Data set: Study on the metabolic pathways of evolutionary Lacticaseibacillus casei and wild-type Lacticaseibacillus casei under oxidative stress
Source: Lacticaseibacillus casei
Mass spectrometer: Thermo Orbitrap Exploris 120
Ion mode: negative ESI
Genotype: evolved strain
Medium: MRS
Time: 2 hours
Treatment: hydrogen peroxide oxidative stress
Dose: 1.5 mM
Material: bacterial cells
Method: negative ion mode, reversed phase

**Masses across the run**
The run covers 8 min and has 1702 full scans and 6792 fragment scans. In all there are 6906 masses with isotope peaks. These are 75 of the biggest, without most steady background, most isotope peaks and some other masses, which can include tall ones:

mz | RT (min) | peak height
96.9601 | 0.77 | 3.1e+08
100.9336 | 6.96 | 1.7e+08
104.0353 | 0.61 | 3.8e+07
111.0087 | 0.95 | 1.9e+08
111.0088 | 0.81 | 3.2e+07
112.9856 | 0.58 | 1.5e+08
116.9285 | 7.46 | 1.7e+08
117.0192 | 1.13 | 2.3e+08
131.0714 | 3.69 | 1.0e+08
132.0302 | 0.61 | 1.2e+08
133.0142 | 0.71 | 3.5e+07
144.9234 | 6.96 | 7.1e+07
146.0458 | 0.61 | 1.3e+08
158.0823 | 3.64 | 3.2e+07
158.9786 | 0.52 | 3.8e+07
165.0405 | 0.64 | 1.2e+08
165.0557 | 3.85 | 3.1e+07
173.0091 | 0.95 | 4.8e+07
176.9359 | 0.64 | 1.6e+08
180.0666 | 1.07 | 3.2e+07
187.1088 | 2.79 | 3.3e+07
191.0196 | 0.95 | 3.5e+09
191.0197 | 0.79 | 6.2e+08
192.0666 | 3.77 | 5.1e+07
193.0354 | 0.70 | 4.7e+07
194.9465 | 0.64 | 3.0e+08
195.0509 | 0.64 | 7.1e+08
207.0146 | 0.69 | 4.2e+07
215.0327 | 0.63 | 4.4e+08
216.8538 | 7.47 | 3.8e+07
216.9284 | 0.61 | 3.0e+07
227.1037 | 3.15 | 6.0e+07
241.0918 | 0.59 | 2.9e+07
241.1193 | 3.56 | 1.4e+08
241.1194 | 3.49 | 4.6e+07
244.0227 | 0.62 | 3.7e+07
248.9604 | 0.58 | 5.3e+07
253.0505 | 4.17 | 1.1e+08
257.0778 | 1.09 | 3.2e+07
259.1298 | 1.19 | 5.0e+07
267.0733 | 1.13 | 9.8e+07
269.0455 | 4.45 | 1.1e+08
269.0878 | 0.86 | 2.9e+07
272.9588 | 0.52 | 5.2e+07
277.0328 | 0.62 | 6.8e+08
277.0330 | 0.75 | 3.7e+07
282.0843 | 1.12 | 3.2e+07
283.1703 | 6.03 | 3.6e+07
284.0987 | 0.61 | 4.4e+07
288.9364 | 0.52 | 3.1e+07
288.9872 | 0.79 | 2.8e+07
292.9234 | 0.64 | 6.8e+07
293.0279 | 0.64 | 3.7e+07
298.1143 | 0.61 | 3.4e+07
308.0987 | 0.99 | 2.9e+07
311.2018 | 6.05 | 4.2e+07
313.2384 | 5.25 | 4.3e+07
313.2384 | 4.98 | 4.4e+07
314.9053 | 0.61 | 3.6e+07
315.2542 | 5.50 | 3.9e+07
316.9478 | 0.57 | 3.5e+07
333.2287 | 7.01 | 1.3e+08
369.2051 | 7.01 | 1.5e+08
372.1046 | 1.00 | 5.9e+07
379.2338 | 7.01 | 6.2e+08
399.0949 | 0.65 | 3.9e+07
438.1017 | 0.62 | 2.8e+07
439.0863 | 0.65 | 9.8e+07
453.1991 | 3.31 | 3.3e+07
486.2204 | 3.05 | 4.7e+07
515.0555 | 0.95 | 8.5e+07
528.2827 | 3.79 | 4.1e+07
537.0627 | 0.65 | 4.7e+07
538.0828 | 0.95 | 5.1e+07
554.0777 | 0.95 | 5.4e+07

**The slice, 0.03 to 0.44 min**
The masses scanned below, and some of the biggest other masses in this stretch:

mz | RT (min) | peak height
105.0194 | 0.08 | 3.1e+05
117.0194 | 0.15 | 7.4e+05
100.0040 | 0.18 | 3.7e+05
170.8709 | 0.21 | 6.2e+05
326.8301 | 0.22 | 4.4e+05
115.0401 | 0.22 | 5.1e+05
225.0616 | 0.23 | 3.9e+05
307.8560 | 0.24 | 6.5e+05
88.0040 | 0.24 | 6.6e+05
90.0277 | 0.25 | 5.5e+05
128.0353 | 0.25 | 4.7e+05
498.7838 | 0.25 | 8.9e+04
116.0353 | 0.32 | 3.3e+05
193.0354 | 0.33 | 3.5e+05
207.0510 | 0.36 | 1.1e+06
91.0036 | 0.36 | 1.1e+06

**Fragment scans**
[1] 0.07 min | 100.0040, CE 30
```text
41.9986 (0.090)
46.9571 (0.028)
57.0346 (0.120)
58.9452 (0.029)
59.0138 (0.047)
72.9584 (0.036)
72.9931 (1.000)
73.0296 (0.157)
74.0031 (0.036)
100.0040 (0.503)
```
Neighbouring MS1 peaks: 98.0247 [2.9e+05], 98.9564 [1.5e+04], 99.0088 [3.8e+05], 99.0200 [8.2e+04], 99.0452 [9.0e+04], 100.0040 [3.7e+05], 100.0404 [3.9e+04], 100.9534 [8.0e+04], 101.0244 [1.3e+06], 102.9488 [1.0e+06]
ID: C3H2NO3-; most likely C3H3NO3 as [M-H]-. No structure assigned.
Ranked candidates for C3H3NO3 [M-H]-: 2-cyano-2-hydroxyacetic acid, N#CC(O)C(=O)O (in silico) (15%) | [C-]#[N+]C(O)C(=O)O (in silico) (5%) | other (80%)
Peak formulas, by exact mass: 41.9986: CNO- | 72.9931: C2HO3- | 100.0040: C3H2NO3- precursor

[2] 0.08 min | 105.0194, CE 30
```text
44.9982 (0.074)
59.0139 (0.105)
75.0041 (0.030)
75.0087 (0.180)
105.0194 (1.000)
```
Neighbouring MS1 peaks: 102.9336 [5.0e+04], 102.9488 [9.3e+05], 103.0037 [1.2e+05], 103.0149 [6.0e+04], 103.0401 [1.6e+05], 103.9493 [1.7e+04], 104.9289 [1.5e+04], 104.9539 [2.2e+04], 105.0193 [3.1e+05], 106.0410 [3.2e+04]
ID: Composition C3H5O4-; not identified further. This ion alone may not settle the call.
Peak formulas, by exact mass: 44.9982: CHO2- | 59.0139: C2H3O2- | 75.0087: C2H3O3- | 105.0194: C3H5O4- precursor

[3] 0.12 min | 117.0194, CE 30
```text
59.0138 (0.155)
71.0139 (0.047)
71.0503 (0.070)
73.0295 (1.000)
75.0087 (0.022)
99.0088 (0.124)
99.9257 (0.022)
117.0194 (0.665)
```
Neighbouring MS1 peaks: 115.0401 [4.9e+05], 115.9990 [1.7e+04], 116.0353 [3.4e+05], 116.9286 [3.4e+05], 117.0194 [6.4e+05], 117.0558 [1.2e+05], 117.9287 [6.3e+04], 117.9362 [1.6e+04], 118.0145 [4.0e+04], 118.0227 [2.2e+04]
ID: Composition C4H5O4-; not identified further.
Peak formulas, by exact mass: 59.0138: C2H3O2- | 71.0139: C3H3O2- | 73.0295: C3H5O2- | 99.0088: C4H3O3- | 117.0194: C4H5O4- precursor

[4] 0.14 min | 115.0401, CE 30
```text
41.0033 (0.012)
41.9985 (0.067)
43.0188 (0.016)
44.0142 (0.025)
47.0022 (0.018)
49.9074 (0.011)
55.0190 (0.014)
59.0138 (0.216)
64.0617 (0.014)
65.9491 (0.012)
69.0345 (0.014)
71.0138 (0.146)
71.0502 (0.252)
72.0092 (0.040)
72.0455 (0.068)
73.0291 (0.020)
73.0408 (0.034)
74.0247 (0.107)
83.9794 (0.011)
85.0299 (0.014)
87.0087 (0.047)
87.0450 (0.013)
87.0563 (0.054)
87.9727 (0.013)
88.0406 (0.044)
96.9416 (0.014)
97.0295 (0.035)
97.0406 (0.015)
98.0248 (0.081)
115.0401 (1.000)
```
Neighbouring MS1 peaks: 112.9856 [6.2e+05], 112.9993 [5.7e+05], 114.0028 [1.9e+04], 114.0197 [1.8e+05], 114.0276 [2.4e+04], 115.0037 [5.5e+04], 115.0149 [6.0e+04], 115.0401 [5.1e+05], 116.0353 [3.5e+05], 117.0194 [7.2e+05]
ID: Composition C5H7O3-; not identified further.
Peak formulas, by exact mass: 41.0033: C2HO- | 43.0188: C2H3O- | 55.0190: C3H3O- | 59.0138: C2H3O2- | 69.0345: C4H5O- | 71.0138: C3H3O2- | 71.0502: C4H7O- | 73.0291: C3H5O2- | 85.0299: C4H5O2- | 87.0087: C3H3O3- | 87.0450: C4H7O2- | 97.0295: C5H5O2- | 115.0401: C5H7O3- precursor

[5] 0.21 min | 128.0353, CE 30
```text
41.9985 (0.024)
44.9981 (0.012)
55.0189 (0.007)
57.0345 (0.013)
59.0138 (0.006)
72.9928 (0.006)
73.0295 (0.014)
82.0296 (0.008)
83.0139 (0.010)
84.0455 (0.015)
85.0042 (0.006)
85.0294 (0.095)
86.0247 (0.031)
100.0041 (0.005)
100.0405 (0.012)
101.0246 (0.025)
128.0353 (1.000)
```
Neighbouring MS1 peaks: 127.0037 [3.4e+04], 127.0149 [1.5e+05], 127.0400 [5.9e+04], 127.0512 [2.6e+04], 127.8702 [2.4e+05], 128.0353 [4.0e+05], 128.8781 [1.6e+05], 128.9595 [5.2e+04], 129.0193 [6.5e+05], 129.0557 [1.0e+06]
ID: Composition C5H6NO3-; not identified further.
Peak formulas, by exact mass: 41.9985: CNO- | 44.9981: CHO2- | 55.0189: C3H3O- | 57.0345: C3H5O- | 59.0138: C2H3O2- | 72.9928: C2HO3- | 73.0295: C3H5O2- | 82.0296: C4H4NO- | 83.0139: C4H3O2- | 84.0455: C4H6NO- | 85.0294: C4H5O2- | 86.0247: C3H4NO2- | 100.0041: C3H2NO3- | 100.0405: C4H6NO2- | 101.0246: C4H5O3- | 128.0353: C5H6NO3- precursor

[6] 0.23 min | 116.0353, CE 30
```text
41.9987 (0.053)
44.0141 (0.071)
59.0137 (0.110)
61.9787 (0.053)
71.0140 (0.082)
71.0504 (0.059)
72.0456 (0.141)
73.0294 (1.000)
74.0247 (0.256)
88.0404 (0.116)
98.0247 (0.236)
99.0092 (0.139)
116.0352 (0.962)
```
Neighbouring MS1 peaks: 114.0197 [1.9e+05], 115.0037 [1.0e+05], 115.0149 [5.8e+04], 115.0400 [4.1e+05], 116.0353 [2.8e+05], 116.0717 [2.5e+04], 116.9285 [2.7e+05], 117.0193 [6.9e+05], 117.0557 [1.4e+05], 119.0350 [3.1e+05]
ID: C4H6NO3-; most likely C4H7NO3 as [M-H]-. No structure assigned.
Ranked candidates for C4H7NO3 [M-H]-: Succinamic acid, NC(=O)CCC(=O)O (10%) | other (90%)
Peak formulas, by exact mass: 41.9987: CNO- | 44.0141: CH2NO- | 59.0137: C2H3O2- | 71.0140: C3H3O2- | 72.0456: C3H6NO- | 73.0294: C3H5O2- | 74.0247: C2H4NO2- | 88.0404: C3H6NO2- | 98.0247: C4H4NO2- | 99.0092: C4H3O3- | 116.0352: C4H6NO3- precursor

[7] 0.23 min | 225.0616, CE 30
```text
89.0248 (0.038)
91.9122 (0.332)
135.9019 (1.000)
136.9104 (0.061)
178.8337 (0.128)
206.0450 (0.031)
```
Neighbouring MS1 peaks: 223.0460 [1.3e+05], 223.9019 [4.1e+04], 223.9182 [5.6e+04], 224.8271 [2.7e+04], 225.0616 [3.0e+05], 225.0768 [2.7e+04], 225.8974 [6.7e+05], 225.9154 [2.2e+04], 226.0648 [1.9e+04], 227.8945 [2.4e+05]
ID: Best ion formula, uncertain: C7H13O8-. Much of the strong signal is not assigned to this ion.

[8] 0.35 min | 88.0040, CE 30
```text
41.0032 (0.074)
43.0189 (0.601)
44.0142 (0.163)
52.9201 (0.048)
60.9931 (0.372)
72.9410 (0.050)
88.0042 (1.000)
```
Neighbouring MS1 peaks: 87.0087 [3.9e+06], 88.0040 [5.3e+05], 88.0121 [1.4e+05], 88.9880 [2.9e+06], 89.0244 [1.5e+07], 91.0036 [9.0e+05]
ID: Mass differences fit HCN to 60.9931, CO2 to 44.0142. By mass alone: 41.0032 C2HO-. Formula: undetermined. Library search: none.

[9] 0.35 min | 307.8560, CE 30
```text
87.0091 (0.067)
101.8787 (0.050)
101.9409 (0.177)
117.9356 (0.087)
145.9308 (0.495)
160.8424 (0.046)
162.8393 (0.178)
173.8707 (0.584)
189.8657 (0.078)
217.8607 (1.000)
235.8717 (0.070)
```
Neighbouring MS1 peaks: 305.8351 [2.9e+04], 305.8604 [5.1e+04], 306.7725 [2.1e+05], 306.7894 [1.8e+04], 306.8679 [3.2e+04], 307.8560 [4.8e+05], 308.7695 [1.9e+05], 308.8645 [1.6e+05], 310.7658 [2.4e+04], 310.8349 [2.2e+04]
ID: Reads as inorganic or metal-containing ion.

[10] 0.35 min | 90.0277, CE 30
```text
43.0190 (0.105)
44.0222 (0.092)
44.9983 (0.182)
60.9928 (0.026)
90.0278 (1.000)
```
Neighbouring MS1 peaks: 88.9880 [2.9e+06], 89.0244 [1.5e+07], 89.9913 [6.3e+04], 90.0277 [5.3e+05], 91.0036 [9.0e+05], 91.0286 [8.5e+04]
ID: Composition C3H5O3-; not identified further. The selected precursor is its M+1 isotope peak.

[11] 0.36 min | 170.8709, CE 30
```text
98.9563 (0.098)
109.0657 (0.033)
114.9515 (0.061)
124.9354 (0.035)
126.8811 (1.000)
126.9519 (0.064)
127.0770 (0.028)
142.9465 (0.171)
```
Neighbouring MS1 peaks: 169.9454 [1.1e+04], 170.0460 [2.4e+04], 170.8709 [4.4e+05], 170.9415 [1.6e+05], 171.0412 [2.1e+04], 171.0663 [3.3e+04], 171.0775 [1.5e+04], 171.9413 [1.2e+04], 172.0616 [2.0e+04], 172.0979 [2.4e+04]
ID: Reads as inorganic or metal-containing ion.

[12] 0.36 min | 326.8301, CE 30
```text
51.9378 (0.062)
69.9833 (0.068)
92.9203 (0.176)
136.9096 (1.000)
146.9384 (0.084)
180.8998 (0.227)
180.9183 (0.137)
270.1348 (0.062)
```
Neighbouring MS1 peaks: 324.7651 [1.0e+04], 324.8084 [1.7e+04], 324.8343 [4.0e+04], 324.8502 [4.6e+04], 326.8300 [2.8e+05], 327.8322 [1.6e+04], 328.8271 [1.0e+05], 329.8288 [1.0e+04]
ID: Reads as inorganic or metal-containing ion.

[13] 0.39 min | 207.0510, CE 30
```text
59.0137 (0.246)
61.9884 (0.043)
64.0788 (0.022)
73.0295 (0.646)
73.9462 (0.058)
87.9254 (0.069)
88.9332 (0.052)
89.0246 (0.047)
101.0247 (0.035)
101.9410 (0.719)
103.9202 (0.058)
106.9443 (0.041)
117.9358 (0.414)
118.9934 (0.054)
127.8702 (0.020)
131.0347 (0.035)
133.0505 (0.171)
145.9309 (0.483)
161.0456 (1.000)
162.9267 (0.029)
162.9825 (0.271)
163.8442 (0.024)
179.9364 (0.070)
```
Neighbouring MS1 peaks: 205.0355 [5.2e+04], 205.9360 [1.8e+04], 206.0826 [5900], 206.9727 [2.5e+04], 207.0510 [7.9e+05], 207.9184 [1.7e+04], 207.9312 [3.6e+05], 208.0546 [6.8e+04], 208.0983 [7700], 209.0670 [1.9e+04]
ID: Composition C7H11O7-; not identified further. This scan alone may not settle the call.
Peak formulas, by exact mass: 59.0137: C2H3O2- | 73.0295: C3H5O2- | 89.0246: C3H5O3- | 133.0505: C5H9O4- | 161.0456: C6H9O5-

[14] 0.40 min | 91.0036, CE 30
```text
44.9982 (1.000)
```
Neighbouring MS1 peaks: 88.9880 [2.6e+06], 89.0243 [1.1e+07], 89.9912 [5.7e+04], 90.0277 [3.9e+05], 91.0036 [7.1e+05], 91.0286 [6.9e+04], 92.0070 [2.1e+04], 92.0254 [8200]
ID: Composition C2H3O4-; not identified further. This scan alone may not settle the call.
Peak formulas, by exact mass: 44.9982: CHO2-

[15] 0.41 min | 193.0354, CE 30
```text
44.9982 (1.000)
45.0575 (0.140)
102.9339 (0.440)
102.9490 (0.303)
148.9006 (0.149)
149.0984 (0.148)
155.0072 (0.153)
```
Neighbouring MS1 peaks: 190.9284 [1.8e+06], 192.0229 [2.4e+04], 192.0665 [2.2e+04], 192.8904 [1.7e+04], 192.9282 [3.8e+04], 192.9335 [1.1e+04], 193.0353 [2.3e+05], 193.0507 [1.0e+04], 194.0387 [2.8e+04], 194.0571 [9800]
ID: Best ion formula, uncertain: C6H9O7-. Much of the strong signal is not assigned to this ion.

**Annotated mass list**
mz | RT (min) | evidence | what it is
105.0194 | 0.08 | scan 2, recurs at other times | probably C3H5O4- (perhaps background, or a peak's tail)
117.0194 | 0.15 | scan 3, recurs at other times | C4H5O4- (perhaps background, or a peak's tail)
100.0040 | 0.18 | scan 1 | probably C3H3NO3 [M-H]-
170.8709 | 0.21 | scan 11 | probably an inorganic or metal-containing ion
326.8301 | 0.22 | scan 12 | probably an inorganic or metal-containing ion
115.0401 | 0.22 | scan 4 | C5H7O3-
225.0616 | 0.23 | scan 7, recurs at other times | tentatively C7H13O8- (the spectrum may be mixed) (perhaps background, or a peak's tail)
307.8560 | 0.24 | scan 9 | probably an inorganic or metal-containing ion
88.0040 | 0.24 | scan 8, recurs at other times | not assigned (perhaps background, or a peak's tail)
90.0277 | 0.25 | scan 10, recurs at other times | perhaps an isotope peak of C3H5O3- (perhaps background, or a peak's tail)
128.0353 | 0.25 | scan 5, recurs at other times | C5H6NO3- (perhaps background, or a peak's tail)
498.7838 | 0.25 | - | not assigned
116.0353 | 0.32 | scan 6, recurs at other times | probably C4H7NO3 [M-H]- (perhaps background, or a peak's tail)
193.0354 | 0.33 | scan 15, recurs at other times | tentatively C6H9O7- (the spectrum may be mixed) (perhaps background, or a peak's tail)
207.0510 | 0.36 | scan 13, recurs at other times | probably C7H11O7- (perhaps background, or a peak's tail)
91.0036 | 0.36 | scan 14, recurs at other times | probably C2H3O4- (perhaps background, or a peak's tail)